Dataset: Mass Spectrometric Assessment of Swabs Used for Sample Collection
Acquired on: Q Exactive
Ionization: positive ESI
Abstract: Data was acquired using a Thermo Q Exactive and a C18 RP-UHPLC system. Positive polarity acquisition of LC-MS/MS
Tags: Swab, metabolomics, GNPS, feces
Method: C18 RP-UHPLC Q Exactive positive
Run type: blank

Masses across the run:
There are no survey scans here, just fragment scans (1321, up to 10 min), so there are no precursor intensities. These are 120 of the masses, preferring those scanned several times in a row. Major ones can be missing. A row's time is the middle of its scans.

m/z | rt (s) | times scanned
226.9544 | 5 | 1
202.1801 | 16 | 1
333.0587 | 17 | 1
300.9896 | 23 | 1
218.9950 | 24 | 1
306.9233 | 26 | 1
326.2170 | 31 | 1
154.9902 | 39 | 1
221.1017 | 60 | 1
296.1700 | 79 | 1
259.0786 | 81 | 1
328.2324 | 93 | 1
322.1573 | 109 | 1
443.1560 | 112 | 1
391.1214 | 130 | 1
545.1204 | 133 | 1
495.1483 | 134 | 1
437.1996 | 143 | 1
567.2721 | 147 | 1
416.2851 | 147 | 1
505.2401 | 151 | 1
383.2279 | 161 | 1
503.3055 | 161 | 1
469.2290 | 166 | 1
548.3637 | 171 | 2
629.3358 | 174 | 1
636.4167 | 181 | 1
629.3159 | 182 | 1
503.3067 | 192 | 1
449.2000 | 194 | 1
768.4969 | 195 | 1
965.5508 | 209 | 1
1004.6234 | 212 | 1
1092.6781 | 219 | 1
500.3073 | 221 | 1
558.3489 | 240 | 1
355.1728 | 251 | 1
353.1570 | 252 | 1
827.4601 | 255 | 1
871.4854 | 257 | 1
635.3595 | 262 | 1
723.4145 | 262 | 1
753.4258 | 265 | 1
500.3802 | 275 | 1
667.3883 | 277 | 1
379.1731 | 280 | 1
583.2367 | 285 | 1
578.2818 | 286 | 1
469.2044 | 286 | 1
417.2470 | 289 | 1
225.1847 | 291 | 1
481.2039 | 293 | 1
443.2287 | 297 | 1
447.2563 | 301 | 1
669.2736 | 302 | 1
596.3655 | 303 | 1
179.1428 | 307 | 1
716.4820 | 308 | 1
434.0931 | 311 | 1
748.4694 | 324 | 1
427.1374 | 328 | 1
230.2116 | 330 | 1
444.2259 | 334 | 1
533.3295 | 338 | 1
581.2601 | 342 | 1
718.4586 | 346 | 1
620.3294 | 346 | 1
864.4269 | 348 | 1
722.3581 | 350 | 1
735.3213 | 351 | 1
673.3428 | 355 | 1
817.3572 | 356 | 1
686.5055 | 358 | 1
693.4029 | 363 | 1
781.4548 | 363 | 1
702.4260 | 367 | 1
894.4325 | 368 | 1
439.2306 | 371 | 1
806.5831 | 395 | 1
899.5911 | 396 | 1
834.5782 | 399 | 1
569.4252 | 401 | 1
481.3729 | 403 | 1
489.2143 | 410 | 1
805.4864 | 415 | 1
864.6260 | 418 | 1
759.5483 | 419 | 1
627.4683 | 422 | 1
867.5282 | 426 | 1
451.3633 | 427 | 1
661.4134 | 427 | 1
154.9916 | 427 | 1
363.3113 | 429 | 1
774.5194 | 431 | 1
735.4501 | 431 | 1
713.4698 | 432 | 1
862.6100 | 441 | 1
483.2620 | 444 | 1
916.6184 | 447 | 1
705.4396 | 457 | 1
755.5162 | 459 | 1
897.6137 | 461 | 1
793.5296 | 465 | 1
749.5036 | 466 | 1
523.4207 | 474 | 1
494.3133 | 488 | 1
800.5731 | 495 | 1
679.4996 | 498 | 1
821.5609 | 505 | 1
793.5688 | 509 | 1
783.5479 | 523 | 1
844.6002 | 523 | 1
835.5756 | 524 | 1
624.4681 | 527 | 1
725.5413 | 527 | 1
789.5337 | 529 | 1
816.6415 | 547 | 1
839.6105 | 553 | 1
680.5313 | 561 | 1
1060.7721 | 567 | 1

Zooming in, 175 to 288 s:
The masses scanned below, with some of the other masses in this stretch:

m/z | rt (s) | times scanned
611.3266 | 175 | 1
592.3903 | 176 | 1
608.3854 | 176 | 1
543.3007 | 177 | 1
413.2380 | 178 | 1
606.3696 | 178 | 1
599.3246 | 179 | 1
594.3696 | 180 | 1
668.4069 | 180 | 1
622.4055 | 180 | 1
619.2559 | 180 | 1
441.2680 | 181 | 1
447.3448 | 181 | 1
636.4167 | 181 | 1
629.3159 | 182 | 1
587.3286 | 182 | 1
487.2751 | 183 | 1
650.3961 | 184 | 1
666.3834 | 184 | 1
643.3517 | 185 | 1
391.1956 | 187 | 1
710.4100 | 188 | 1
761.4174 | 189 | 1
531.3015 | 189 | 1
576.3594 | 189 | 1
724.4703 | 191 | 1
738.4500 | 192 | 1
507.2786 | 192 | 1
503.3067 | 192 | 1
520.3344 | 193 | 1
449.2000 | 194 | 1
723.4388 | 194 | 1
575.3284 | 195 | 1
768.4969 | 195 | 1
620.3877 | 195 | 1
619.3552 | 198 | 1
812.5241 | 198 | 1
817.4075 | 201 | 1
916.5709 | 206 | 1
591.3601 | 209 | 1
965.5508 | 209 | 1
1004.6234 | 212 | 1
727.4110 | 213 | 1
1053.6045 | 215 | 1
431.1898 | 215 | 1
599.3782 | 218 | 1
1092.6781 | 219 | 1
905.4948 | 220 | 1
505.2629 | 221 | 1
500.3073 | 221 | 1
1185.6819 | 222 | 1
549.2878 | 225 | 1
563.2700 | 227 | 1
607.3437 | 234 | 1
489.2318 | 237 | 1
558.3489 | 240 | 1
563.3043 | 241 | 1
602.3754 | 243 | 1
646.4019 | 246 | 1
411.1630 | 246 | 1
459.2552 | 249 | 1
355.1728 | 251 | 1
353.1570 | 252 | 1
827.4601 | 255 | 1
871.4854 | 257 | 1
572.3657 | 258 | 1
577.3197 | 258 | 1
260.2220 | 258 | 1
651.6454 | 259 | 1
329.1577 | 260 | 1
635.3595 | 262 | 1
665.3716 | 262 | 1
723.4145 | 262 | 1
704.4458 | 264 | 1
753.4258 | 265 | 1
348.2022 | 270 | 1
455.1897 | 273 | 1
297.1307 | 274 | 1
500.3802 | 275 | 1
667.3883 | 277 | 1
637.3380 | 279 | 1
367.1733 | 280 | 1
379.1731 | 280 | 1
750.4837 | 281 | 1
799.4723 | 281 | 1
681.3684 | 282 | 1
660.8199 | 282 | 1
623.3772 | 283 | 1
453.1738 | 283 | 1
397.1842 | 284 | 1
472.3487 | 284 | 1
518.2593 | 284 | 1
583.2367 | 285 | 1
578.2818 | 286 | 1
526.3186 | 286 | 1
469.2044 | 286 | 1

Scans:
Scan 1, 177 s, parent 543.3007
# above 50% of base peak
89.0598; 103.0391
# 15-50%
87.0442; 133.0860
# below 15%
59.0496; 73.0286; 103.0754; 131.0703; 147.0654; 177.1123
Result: Ion formula C24H47O13+; adduct and structure open. (p = 0.97).
Annotated peaks: 59.0496 C3H7O+ | 73.0286 C3H5O2+ | 87.0442 C4H7O2+ | 89.0598 C4H9O2+ | 103.0391 C4H7O3+ | 103.0754 C5H11O2+ | 131.0703 C6H11O3+ | 147.0654 C6H11O4+
Ranked candidates for C24H46O13 [M+H]+: CC(C)(C)OC(=O)COCCOCCOCCOCCOCCOCCOCCOCCOCC(=O)O, p=14% | not listed, p=86%

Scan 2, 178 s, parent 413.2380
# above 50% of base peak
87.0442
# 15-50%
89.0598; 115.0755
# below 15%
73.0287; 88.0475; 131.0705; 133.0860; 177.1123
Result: Likely formula C18H36O10 ([M+H]+, ion C18H37O10+). (p = 0.97).
Annotated peaks: 73.0287 C3H5O2+ | 87.0442 C4H7O2+ | 89.0598 C4H9O2+ | 115.0755 C6H11O2+
Ranked candidates for C18H36O10 [M+H]+: CC(=O)OCCOCCOCCOCCOCCOCCOCCOCCO (in silico), p=15% | OCCOCCOCCOC=COCCOCCOCCOCCOCCO, p=8% | COC(=O)CCOCCOCCOCCOCCOCCOCCOCCO, p=7% | not listed, p=70%

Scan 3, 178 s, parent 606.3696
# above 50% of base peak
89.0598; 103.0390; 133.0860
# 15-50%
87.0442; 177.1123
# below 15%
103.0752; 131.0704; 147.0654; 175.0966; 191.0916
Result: Likely formula C26H52O14 ([M+NH4]+, ion C26H56NO14+). (p = 0.99).
Annotated peaks: 87.0442 C4H7O2+ | 89.0598 C4H9O2+ | 103.0390 C4H7O3+ | 103.0752 C5H11O2+ | 131.0704 C6H11O3+ | 147.0654 C6H11O4+ | 175.0966 C8H15O4+ | 191.0916 C8H15O5+
Ranked candidates for C26H52O14 [M+NH4]+: CCOC(=O)COCCOCCOCCOCCOCCOCCOCCOCCOCCOCCOCCO (in silico), p=11% | COC(=O)CCOCCOCCOCCOCCOCCOCCOCCOCCOCCOCCOCCO, p=6% | not listed, p=83%

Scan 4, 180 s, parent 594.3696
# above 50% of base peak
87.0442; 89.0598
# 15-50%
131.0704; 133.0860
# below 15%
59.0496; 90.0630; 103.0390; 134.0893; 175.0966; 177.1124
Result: Likely formula C25H52O14 ([M+NH4]+, ion C25H56NO14+). (p = 0.81).
Annotated peaks: 59.0496 C3H7O+ | 87.0442 C4H7O2+ | 89.0598 C4H9O2+ | 103.0390 C4H7O3+ | 131.0704 C6H11O3+ | 175.0966 C8H15O4+

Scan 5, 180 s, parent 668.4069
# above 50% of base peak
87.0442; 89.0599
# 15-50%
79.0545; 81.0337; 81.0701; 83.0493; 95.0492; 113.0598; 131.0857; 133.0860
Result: Ion formula C28H62NO16+; adduct and structure open. This ion alone may not settle the call. (p = 0.90).
Annotated peaks: 79.0545 C6H7+ | 81.0337 C5H5O+ | 81.0701 C6H9+ | 83.0493 C5H7O+ | 87.0442 C4H7O2+ | 89.0599 C4H9O2+ | 95.0492 C6H7O+ | 113.0598 C6H9O2+ | 131.0857 C10H11+

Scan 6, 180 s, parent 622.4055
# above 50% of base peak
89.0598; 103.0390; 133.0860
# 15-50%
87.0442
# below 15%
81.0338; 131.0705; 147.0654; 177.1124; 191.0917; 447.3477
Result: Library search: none. Ranked ion formulas (unconfirmed): C33H56N3O8+ 0.25; C31H61NO9P+ 0.10. By mass alone: 131.0705 C6H11O3+, 103.0390 C4H7O3+, 89.0598 C4H9O2+, 87.0442 C4H7O2+, 81.0338 C5H5O+.

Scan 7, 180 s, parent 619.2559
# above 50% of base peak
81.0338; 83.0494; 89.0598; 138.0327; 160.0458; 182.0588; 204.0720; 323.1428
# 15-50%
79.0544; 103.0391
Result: Likely formula C26H44O15 ([M+Na]+, ion C26H44NaO15+). A better scan would help confirm this. (p = 0.80).
Annotated peaks: 79.0544 C6H7+ | 81.0338 C5H5O+ | 83.0494 C5H7O+ | 89.0598 C4H9O2+ | 103.0391 C4H7O3+ | 323.1428 C24H19O+

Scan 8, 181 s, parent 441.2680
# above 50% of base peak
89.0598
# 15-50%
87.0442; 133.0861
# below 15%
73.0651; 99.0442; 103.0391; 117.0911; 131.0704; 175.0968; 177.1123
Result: Ion formula C20H41O10+; adduct and structure open. (p = 1.00).
Annotated peaks: 73.0651 C4H9O+ | 87.0442 C4H7O2+ | 89.0598 C4H9O2+ | 103.0391 C4H7O3+ | 131.0704 C6H11O3+
Ranked candidates: decaethylene glycol, OCCOCCOCCOCCOCCOCCOCCOCCOCCOCCO as [M+H-H2O]+, p=20% | CCOCCOCCOCCOCCOCCOCCOCCOCCC(=O)OC as [M+H]+, p=10% | C=COCCOCCOCCOCCOCCOCCOCCOCCOCCO as [M+H]+ (in silico), p=7% | 1,4,7,10,13,16,19,22,25,28-decaoxacyclotriacontane, C1COCCOCCOCCOCCOCCOCCOCCOCCOCCO1 as [M+H]+, p=5% | not listed, p=58%

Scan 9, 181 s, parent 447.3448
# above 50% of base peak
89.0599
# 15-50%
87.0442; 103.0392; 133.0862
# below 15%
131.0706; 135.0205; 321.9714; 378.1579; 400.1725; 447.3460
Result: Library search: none. No confident formula. By mass alone: 131.0706 C6H11O3+, 103.0392 C4H7O3+, 89.0599 C4H9O2+, 87.0442 C4H7O2+.

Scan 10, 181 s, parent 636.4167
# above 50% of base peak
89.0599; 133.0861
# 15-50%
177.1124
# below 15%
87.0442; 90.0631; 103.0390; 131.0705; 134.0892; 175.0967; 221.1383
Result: Likely formula C28H58O14 ([M+NH4]+, ion C28H62NO14+). (p = 0.94).
Annotated peaks: 87.0442 C4H7O2+ | 89.0599 C4H9O2+ | 131.0705 C6H11O3+
Ranked candidates for C28H58O14 [M+NH4]+: CCOCCOCCOCCOCCOCCOCCOCCOCCOCCOCCOCCOCCOCCO, p=19% | OCCOCCOCCOCCOCCOCCOCCCCOCCOCCOCCOCCOCCOCCO (in silico), p=13% | not listed, p=68%

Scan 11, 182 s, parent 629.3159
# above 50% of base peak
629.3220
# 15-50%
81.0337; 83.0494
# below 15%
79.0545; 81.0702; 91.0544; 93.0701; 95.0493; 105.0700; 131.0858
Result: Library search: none. No confident formula. By mass alone: 131.0858 C10H11+, 105.0700 C8H9+, 95.0493 C6H7O+, 93.0701 C7H9+, 91.0544 C7H7+, 83.0494 C5H7O+, 81.0702 C6H9+, 81.0337 C5H5O+, 79.0545 C6H7+.

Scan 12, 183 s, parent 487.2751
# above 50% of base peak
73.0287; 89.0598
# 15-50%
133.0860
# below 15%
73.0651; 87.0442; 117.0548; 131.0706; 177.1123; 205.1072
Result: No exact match. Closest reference: undecaethylene glycol, OCCOCCOCCOCCOCCOCCOCCOCCOCCOCCOCCO ([M+H]+ 503.3062), shifted by -16.0313 (-CH4). Formula C21H42O12, [M+H]+. Treat the relationship as a lead only.
Annotated peaks: 73.0287 C3H5O2+ | 87.0442 C4H7O2+ | 89.0598 C4H9O2+ | 117.0548 C5H9O3+ | 131.0706 C6H11O3+ | 205.1072 C9H17O5+

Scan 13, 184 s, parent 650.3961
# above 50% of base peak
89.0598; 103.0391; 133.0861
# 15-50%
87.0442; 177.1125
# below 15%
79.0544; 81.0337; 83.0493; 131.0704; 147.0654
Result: Likely formula C28H56O15 ([M+NH4]+, ion C28H60NO15+). (p = 0.97). Class: Carboxylic acids and derivatives.
Annotated peaks: 79.0544 C6H7+ | 81.0337 C5H5O+ | 83.0493 C5H7O+ | 87.0442 C4H7O2+ | 89.0598 C4H9O2+ | 103.0391 C4H7O3+ | 131.0704 C6H11O3+ | 147.0654 C6H11O4+
Ranked candidates for C28H56O15 [M+NH4]+: CCOC(=O)COCCOCCOCCOCCOCCOCCOCCOCCOCCOCCOCCOCCO (in silico), p=6% | COC(=O)CCOCCOCCOCCOCCOCCOCCOCCOCCOCCOCCOCCOCCO, p=4% | not listed, p=90%

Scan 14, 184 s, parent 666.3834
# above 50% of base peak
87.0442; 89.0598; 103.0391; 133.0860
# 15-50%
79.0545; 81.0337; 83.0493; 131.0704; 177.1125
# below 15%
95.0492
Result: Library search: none. Ranked ion formulas (unconfirmed): C35H56NO11+ 0.44. By mass alone: 131.0704 C6H11O3+, 103.0391 C4H7O3+, 95.0492 C6H7O+, 89.0598 C4H9O2+, 87.0442 C4H7O2+, 83.0493 C5H7O+, 81.0337 C5H5O+, 79.0545 C6H7+.

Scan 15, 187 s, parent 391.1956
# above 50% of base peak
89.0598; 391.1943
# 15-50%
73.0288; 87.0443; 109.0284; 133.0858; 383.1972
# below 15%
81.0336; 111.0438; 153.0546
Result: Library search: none. No confident formula. By mass alone: 89.0598 C4H9O2+, 87.0443 C4H7O2+, 81.0336 C5H5O+, 73.0288 C3H5O2+.

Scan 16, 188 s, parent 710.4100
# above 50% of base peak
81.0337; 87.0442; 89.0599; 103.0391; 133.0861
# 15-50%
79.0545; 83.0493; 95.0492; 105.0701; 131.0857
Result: Best ion formula, uncertain: C37H60NO12+. (p = 0.69).
Annotated peaks: 79.0545 C6H7+ | 81.0337 C5H5O+ | 83.0493 C5H7O+ | 87.0442 C4H7O2+ | 89.0599 C4H9O2+ | 95.0492 C6H7O+ | 103.0391 C4H7O3+ | 105.0701 C8H9+ | 131.0857 C10H11+

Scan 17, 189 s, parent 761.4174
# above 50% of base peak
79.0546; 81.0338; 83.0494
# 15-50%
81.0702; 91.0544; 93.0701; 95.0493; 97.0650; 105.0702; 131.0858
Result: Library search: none. No confident formula. By mass alone: 131.0858 C10H11+, 105.0702 C8H9+, 97.0650 C6H9O+, 95.0493 C6H7O+, 93.0701 C7H9+, 91.0544 C7H7+, 83.0494 C5H7O+, 81.0702 C6H9+, 81.0338 C5H5O+, 79.0546 C6H7+.

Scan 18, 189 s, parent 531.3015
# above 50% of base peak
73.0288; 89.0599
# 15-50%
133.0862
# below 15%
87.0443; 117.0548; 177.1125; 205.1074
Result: Best ion formula, uncertain: C23H47O13+. (p = 0.70).
Annotated peaks: 73.0288 C3H5O2+ | 87.0443 C4H7O2+ | 89.0599 C4H9O2+
Ranked candidates for C23H46O13 [M+H]+: O=C(O)CCOCCOCCOCCOCCOCCOCCOCCOCCOCCOCCO, p=11% | O=COCCOCCOCCOCCOCCOCCOCCOCCOCCOCCOCCO (in silico), p=7% | COC(=O)COCCOCCOCCOCCOCCOCCOCCOCCOCCOCCO, p=6% | not listed, p=76%

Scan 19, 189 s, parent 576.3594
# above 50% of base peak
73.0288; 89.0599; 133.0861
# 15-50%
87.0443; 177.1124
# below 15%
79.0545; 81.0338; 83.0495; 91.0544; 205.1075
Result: Likely formula C25H50O13 ([M+NH4]+, ion C25H54NO13+). (p = 0.94).
Annotated peaks: 73.0288 C3H5O2+ | 79.0545 C6H7+ | 81.0338 C5H5O+ | 83.0495 C5H7O+ | 87.0443 C4H7O2+ | 89.0599 C4H9O2+ | 91.0544 C7H7+ | 205.1075 C9H17O5+
Ranked candidates for C25H50O13 [M+NH4]+: CCOC(=O)CCOCCOCCOCCOCCOCCOCCOCCOCCOCCOCCO, p=34% | CCOCCOCCOCCOCCOCCOCCOCCOCCOCCOCCOCC(=O)OC, p=6% | not listed, p=60%

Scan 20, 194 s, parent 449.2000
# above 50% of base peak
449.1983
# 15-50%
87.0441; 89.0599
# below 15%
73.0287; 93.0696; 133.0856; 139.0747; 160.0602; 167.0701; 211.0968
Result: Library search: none. No confident formula. By mass alone: 93.0696 C7H9+, 89.0599 C4H9O2+, 87.0441 C4H7O2+, 73.0287 C3H5O2+.

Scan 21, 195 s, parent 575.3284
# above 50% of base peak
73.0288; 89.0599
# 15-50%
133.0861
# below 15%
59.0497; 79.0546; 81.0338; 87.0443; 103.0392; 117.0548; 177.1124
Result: Likely formula C25H50O14 ([M+H]+, ion C25H51O14+). (p = 0.93). Class: Carboxylic acids and derivatives.
Annotated peaks: 59.0497 C3H7O+ | 73.0288 C3H5O2+ | 81.0338 C5H5O+ | 87.0443 C4H7O2+ | 89.0599 C4H9O2+ | 103.0392 C4H7O3+ | 117.0548 C5H9O3+
Ranked candidates for C25H50O14 [M+H]+: O=COCCOCCOCCOCCOCCOCCOCCOCCOCCOCCOCCOCCO (in silico), p=16% | O=C(O)CCOCCOCCOCCOCCOCCOCCOCCOCCOCCOCCOCCO, p=6% | COC(=O)COCCOCCOCCOCCOCCOCCOCCOCCOCCOCCOCCO, p=4% | not listed, p=74%

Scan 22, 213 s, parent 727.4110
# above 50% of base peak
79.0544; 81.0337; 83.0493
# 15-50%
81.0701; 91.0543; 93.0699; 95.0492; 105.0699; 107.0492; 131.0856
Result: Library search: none. Ranked ion formulas (unconfirmed): C34H63O16+ 0.78. Top candidate: [M+H]+ of C34H62O16. Under C34H63O16+: fragment formulas: 131.0856 C10H11+, 107.0492 C7H7O+, 105.0699 C8H9+, 95.0492 C6H7O+, 93.0699 C7H9+, 91.0543 C7H7+, 83.0493 C5H7O+, 81.0701 C6H9+, 81.0337 C5H5O+, 79.0544 C6H7+.

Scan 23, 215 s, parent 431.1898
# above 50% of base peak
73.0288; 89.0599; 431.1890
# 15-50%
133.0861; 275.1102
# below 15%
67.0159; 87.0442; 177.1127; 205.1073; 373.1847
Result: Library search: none. Ranked ion formulas (unconfirmed): C18H32NaO10+ 0.15; C19H28N4NaO6+ 0.12. By mass alone: 89.0599 C4H9O2+, 87.0442 C4H7O2+, 73.0288 C3H5O2+.

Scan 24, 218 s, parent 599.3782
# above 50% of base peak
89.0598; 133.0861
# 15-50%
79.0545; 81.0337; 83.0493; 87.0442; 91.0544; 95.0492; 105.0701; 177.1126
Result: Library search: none. Ranked ion formulas (unconfirmed): C32H55O10+ 0.70. Under C32H55O10+: fragment formulas: 105.0701 C8H9+, 95.0492 C6H7O+, 91.0544 C7H7+, 89.0598 C4H9O2+, 87.0442 C4H7O2+, 83.0493 C5H7O+, 81.0337 C5H5O+, 79.0545 C6H7+.

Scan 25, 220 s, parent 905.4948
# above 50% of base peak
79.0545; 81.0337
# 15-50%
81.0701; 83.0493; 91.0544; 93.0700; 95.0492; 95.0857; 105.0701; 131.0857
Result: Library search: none. No confident formula. By mass alone: 131.0857 C10H11+, 105.0701 C8H9+, 95.0857 C7H11+, 95.0492 C6H7O+, 93.0700 C7H9+, 91.0544 C7H7+, 83.0493 C5H7O+, 81.0701 C6H9+, 81.0337 C5H5O+, 79.0545 C6H7+.

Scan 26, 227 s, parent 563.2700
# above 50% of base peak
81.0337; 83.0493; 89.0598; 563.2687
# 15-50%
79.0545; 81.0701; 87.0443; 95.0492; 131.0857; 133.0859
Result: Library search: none. Ranked ion formulas (unconfirmed): C26H43O13+ 0.84. Top candidate: [M+H]+ of C26H42O13. Under C26H43O13+: fragments: 131.0857 C10H11+, 95.0492 C6H7O+, 89.0598 C4H9O2+, 87.0443 C4H7O2+, 83.0493 C5H7O+, 81.0701 C6H9+, 81.0337 C5H5O+, 79.0545 C6H7+.

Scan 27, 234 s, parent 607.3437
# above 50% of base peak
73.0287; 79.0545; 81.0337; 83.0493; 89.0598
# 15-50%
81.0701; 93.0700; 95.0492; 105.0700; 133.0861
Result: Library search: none. Ranked ion formulas (unconfirmed): C28H51N2O12+ 0.27. By mass alone: 105.0700 C8H9+, 95.0492 C6H7O+, 93.0700 C7H9+, 89.0598 C4H9O2+, 83.0493 C5H7O+, 81.0701 C6H9+, 81.0337 C5H5O+, 79.0545 C6H7+, 73.0287 C3H5O2+.

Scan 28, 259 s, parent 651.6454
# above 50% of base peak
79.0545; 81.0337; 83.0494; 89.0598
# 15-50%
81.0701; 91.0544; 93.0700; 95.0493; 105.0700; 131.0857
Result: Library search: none. No confident formula. By mass alone: 131.0857 C10H11+, 105.0700 C8H9+, 95.0493 C6H7O+, 93.0700 C7H9+, 91.0544 C7H7+, 89.0598 C4H9O2+, 83.0494 C5H7O+, 81.0701 C6H9+, 81.0337 C5H5O+, 79.0545 C6H7+.

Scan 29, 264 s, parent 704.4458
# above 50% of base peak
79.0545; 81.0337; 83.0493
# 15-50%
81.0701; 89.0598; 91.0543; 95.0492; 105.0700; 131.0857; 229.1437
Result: Best ion formula, uncertain: C32H66NO15+. This ion alone may not settle the call. (p = 0.77).
Annotated peaks: 79.0545 C6H7+ | 81.0337 C5H5O+ | 81.0701 C6H9+ | 83.0493 C5H7O+ | 89.0598 C4H9O2+ | 91.0543 C7H7+ | 95.0492 C6H7O+ | 105.0700 C8H9+ | 131.0857 C10H11+ | 229.1437 C12H21O4+

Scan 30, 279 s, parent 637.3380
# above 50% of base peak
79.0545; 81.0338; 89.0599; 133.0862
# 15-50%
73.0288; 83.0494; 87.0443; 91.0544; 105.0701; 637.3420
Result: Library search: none. Ranked ion formulas (unconfirmed): C37H49O9+ 0.55. Top candidate: [M+H]+ of C37H48O9. Under C37H49O9+: assigned product ions: 105.0701 C8H9+, 91.0544 C7H7+, 87.0443 C4H7O2+, 83.0494 C5H7O+, 81.0338 C5H5O+, 79.0545 C6H7+, 73.0288 C3H5O2+.

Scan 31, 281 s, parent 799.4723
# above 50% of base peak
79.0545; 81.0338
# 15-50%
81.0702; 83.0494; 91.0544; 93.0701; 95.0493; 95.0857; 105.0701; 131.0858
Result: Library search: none. No confident formula. By mass alone: 131.0858 C10H11+, 105.0701 C8H9+, 95.0857 C7H11+, 95.0493 C6H7O+, 93.0701 C7H9+, 91.0544 C7H7+, 83.0494 C5H7O+, 81.0702 C6H9+, 81.0338 C5H5O+, 79.0545 C6H7+.

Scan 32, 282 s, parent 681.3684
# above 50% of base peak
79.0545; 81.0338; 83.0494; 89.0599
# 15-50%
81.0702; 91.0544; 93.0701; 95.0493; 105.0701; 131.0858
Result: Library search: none. Ranked ion formulas (unconfirmed): C32H57O15+ 0.78. Top candidate: [M+H]+ of C32H56O15. Under C32H57O15+: assigned ions: 131.0858 C10H11+, 105.0701 C8H9+, 95.0493 C6H7O+, 93.0701 C7H9+, 91.0544 C7H7+, 89.0599 C4H9O2+, 83.0494 C5H7O+, 81.0702 C6H9+, 81.0338 C5H5O+, 79.0545 C6H7+.

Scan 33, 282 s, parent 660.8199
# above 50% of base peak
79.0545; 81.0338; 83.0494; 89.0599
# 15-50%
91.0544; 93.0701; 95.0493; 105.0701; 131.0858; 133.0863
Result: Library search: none. No confident formula. By mass alone: 131.0858 C10H11+, 105.0701 C8H9+, 95.0493 C6H7O+, 93.0701 C7H9+, 91.0544 C7H7+, 89.0599 C4H9O2+, 83.0494 C5H7O+, 81.0338 C5H5O+, 79.0545 C6H7+.

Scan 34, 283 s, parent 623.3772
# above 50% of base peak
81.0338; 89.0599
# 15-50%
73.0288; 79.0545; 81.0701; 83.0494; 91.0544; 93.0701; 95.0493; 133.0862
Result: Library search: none. Ranked ion formulas (unconfirmed): C34H55O10+ 0.25. By mass alone: 95.0493 C6H7O+, 93.0701 C7H9+, 91.0544 C7H7+, 89.0599 C4H9O2+, 83.0494 C5H7O+, 81.0701 C6H9+, 81.0338 C5H5O+, 79.0545 C6H7+, 73.0288 C3H5O2+.

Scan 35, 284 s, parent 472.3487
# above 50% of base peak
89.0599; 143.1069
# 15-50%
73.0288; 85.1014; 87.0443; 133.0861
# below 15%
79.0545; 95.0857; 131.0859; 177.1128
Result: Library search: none. No confident formula. By mass alone: 143.1069 C8H15O2+, 131.0859 C10H11+, 95.0857 C7H11+, 89.0599 C4H9O2+, 87.0443 C4H7O2+, 85.1014 C6H13+, 79.0545 C6H7+, 73.0288 C3H5O2+.

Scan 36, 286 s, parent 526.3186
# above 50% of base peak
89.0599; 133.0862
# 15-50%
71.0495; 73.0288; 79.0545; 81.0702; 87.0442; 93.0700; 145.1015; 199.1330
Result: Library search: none. Ranked ion formulas (unconfirmed): C28H48NO6S+ 0.37. By mass alone: 145.1015 C11H13+, 93.0700 C7H9+, 89.0599 C4H9O2+, 87.0442 C4H7O2+, 81.0702 C6H9+, 79.0545 C6H7+, 73.0288 C3H5O2+, 71.0495 C4H7O+.

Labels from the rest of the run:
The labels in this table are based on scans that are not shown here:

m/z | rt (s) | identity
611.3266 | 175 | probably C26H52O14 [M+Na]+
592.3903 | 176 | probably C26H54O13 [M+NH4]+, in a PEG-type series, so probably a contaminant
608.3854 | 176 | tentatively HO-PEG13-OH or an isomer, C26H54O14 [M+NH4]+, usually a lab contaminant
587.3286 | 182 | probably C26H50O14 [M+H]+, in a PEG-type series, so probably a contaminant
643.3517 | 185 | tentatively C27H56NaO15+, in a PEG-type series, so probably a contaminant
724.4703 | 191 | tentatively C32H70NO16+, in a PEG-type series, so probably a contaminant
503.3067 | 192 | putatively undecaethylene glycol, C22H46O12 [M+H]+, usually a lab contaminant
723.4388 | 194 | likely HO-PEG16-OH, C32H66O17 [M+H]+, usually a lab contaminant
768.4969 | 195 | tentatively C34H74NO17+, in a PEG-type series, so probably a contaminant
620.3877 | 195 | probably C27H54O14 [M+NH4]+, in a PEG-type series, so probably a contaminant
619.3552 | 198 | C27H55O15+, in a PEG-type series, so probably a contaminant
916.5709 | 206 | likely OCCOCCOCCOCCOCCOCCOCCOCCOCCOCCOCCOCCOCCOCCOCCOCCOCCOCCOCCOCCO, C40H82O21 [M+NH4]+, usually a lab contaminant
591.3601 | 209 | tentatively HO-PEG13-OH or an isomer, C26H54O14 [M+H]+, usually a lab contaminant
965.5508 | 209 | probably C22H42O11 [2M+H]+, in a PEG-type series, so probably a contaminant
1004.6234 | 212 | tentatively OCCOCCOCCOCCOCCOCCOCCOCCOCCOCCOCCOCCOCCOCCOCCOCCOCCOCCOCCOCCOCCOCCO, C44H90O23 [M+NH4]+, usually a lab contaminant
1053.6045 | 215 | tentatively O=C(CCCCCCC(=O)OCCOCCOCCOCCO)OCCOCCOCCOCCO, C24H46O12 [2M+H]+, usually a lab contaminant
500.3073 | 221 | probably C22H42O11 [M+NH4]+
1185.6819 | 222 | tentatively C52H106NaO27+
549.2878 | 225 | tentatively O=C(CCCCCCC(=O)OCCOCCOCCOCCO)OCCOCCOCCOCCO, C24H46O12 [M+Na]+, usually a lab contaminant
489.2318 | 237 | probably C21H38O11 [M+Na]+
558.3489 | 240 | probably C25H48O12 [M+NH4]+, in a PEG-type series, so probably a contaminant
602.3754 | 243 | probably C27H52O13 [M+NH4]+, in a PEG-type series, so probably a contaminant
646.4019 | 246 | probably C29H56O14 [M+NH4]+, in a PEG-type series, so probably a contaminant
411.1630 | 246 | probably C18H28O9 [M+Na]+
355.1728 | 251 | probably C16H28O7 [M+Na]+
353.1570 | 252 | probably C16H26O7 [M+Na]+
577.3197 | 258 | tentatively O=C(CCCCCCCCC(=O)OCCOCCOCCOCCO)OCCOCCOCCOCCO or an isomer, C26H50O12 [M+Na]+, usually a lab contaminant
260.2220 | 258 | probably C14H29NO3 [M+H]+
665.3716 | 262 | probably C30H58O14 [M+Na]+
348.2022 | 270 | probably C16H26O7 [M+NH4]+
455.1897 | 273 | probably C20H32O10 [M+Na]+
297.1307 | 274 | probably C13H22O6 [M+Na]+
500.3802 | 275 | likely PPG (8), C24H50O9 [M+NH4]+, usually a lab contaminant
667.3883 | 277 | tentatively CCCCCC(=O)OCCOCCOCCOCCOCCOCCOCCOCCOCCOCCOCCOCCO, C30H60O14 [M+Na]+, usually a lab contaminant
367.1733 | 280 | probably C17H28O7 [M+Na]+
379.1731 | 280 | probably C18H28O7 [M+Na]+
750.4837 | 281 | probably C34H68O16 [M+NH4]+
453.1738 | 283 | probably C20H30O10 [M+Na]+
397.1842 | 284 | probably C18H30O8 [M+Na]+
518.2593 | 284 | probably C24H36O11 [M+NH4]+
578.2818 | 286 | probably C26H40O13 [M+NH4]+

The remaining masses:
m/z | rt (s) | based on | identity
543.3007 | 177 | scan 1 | C24H47O13+, in a PEG-type series, so probably a contaminant
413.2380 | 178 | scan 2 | probably C18H36O10 [M+H]+
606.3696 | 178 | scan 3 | probably C26H52O14 [M+NH4]+, in a PEG-type series, so probably a contaminant
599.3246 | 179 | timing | probably [M+Na]+ of the molecule that gives 594.3696 (C25H52O14), in a PEG-type series, so probably a contaminant
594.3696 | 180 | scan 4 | probably C25H52O14 [M+NH4]+, in a PEG-type series, so probably a contaminant
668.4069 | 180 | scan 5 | probably C28H62NO16+
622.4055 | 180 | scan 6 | no label
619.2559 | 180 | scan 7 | probably C26H44O15 [M+Na]+
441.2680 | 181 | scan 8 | C20H41O10+
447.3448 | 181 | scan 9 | no label
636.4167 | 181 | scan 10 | probably C28H58O14 [M+NH4]+, in a PEG-type series, so probably a contaminant
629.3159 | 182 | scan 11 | no label
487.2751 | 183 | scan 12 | probably C21H42O12 [M+H]+, in a PEG-type series, so probably a contaminant
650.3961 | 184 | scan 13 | probably C28H56O15 [M+NH4]+, in a PEG-type series, so probably a contaminant
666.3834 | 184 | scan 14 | no label
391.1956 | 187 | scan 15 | no label
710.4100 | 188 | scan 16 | tentatively C37H60NO12+
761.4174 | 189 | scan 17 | no label
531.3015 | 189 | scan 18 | tentatively C23H47O13+, in a PEG-type series, so probably a contaminant
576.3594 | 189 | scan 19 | probably C25H50O13 [M+NH4]+, in a PEG-type series, so probably a contaminant
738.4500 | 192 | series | likely an ethoxylated polymer, in a series with steps of C2H4O
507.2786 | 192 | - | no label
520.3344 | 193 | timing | probably [M+NH4]+ of the molecule that gives 503.3067 (putatively undecaethylene glycol), usually a lab contaminant
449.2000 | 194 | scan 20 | no label
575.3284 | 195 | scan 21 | probably C25H50O14 [M+H]+, in a PEG-type series, so probably a contaminant
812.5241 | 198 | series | likely an ethoxylated polymer, in a series with steps of C2H4O
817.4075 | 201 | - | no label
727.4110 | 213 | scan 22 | no label
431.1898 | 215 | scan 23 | no label
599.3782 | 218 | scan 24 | no label
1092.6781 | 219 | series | likely an ethoxylated polymer, in a series with steps of C2H4O
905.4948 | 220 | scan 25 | no label
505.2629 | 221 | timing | probably [M+Na]+ of the molecule that gives 500.3073 (C22H42O11)
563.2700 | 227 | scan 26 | no label
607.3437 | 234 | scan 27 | no label
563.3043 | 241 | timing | probably [M+Na]+ of the molecule that gives 558.3489 (C25H48O12), in a PEG-type series, so probably a contaminant
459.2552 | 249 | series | likely an ethoxylated polymer, in a series with steps of C2H4O
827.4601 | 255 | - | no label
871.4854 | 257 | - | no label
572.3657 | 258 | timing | probably [M+NH4]+ of the molecule that gives 577.3197 (tentatively O=C(CCCCCCCCC(=O)OCCOCCOCCOCCO)OCCOCCOCCOCCO or an isomer), usually a lab contaminant
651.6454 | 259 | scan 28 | no label
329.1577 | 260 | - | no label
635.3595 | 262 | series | likely an ethoxylated polymer, in a series with steps of C2H4O
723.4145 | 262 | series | likely an ethoxylated polymer, in a series with steps of C2H4O
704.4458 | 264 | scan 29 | tentatively C32H66NO15+
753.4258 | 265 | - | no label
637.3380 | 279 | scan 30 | no label
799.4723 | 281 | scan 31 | no label
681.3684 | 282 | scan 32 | no label
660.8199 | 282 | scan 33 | no label
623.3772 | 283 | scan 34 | no label
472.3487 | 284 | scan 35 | no label
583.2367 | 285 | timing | probably [M+Na]+ of the molecule that gives 578.2818 (C26H40O13)
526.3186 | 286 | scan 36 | no label
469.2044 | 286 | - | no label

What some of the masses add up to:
- At 180 s, 2 masses probably come from one molecule, C25H52O14, in a PEG-type series, so probably a contaminant: 594.3696 [M+NH4]+ and 599.3246 [M+Na]+.
- At 192 s, 2 masses probably come from one molecule, putatively undecaethylene glycol (C22H46O12), usually a lab contaminant: 503.3067 [M+H]+ and 520.3344 [M+NH4]+.
- At 221 s, 2 masses probably come from one molecule, C22H42O11: 500.3073 [M+NH4]+ and 505.2629 [M+Na]+.
- At 240 s, 2 masses probably come from one molecule, C25H48O12, in a PEG-type series, so probably a contaminant: 558.3489 [M+NH4]+ and 563.3043 [M+Na]+.
- At 258 s, 2 masses probably come from one molecule, tentatively O=C(CCCCCCCCC(=O)OCCOCCOCCOCCO)OCCOCCOCCOCCO or an isomer (C26H50O12), usually a lab contaminant: 577.3197 [M+Na]+ and 572.3657 [M+NH4]+.
- At 286 s, 2 masses probably come from one molecule, C26H40O13: 578.2818 [M+NH4]+ and 583.2367 [M+Na]+.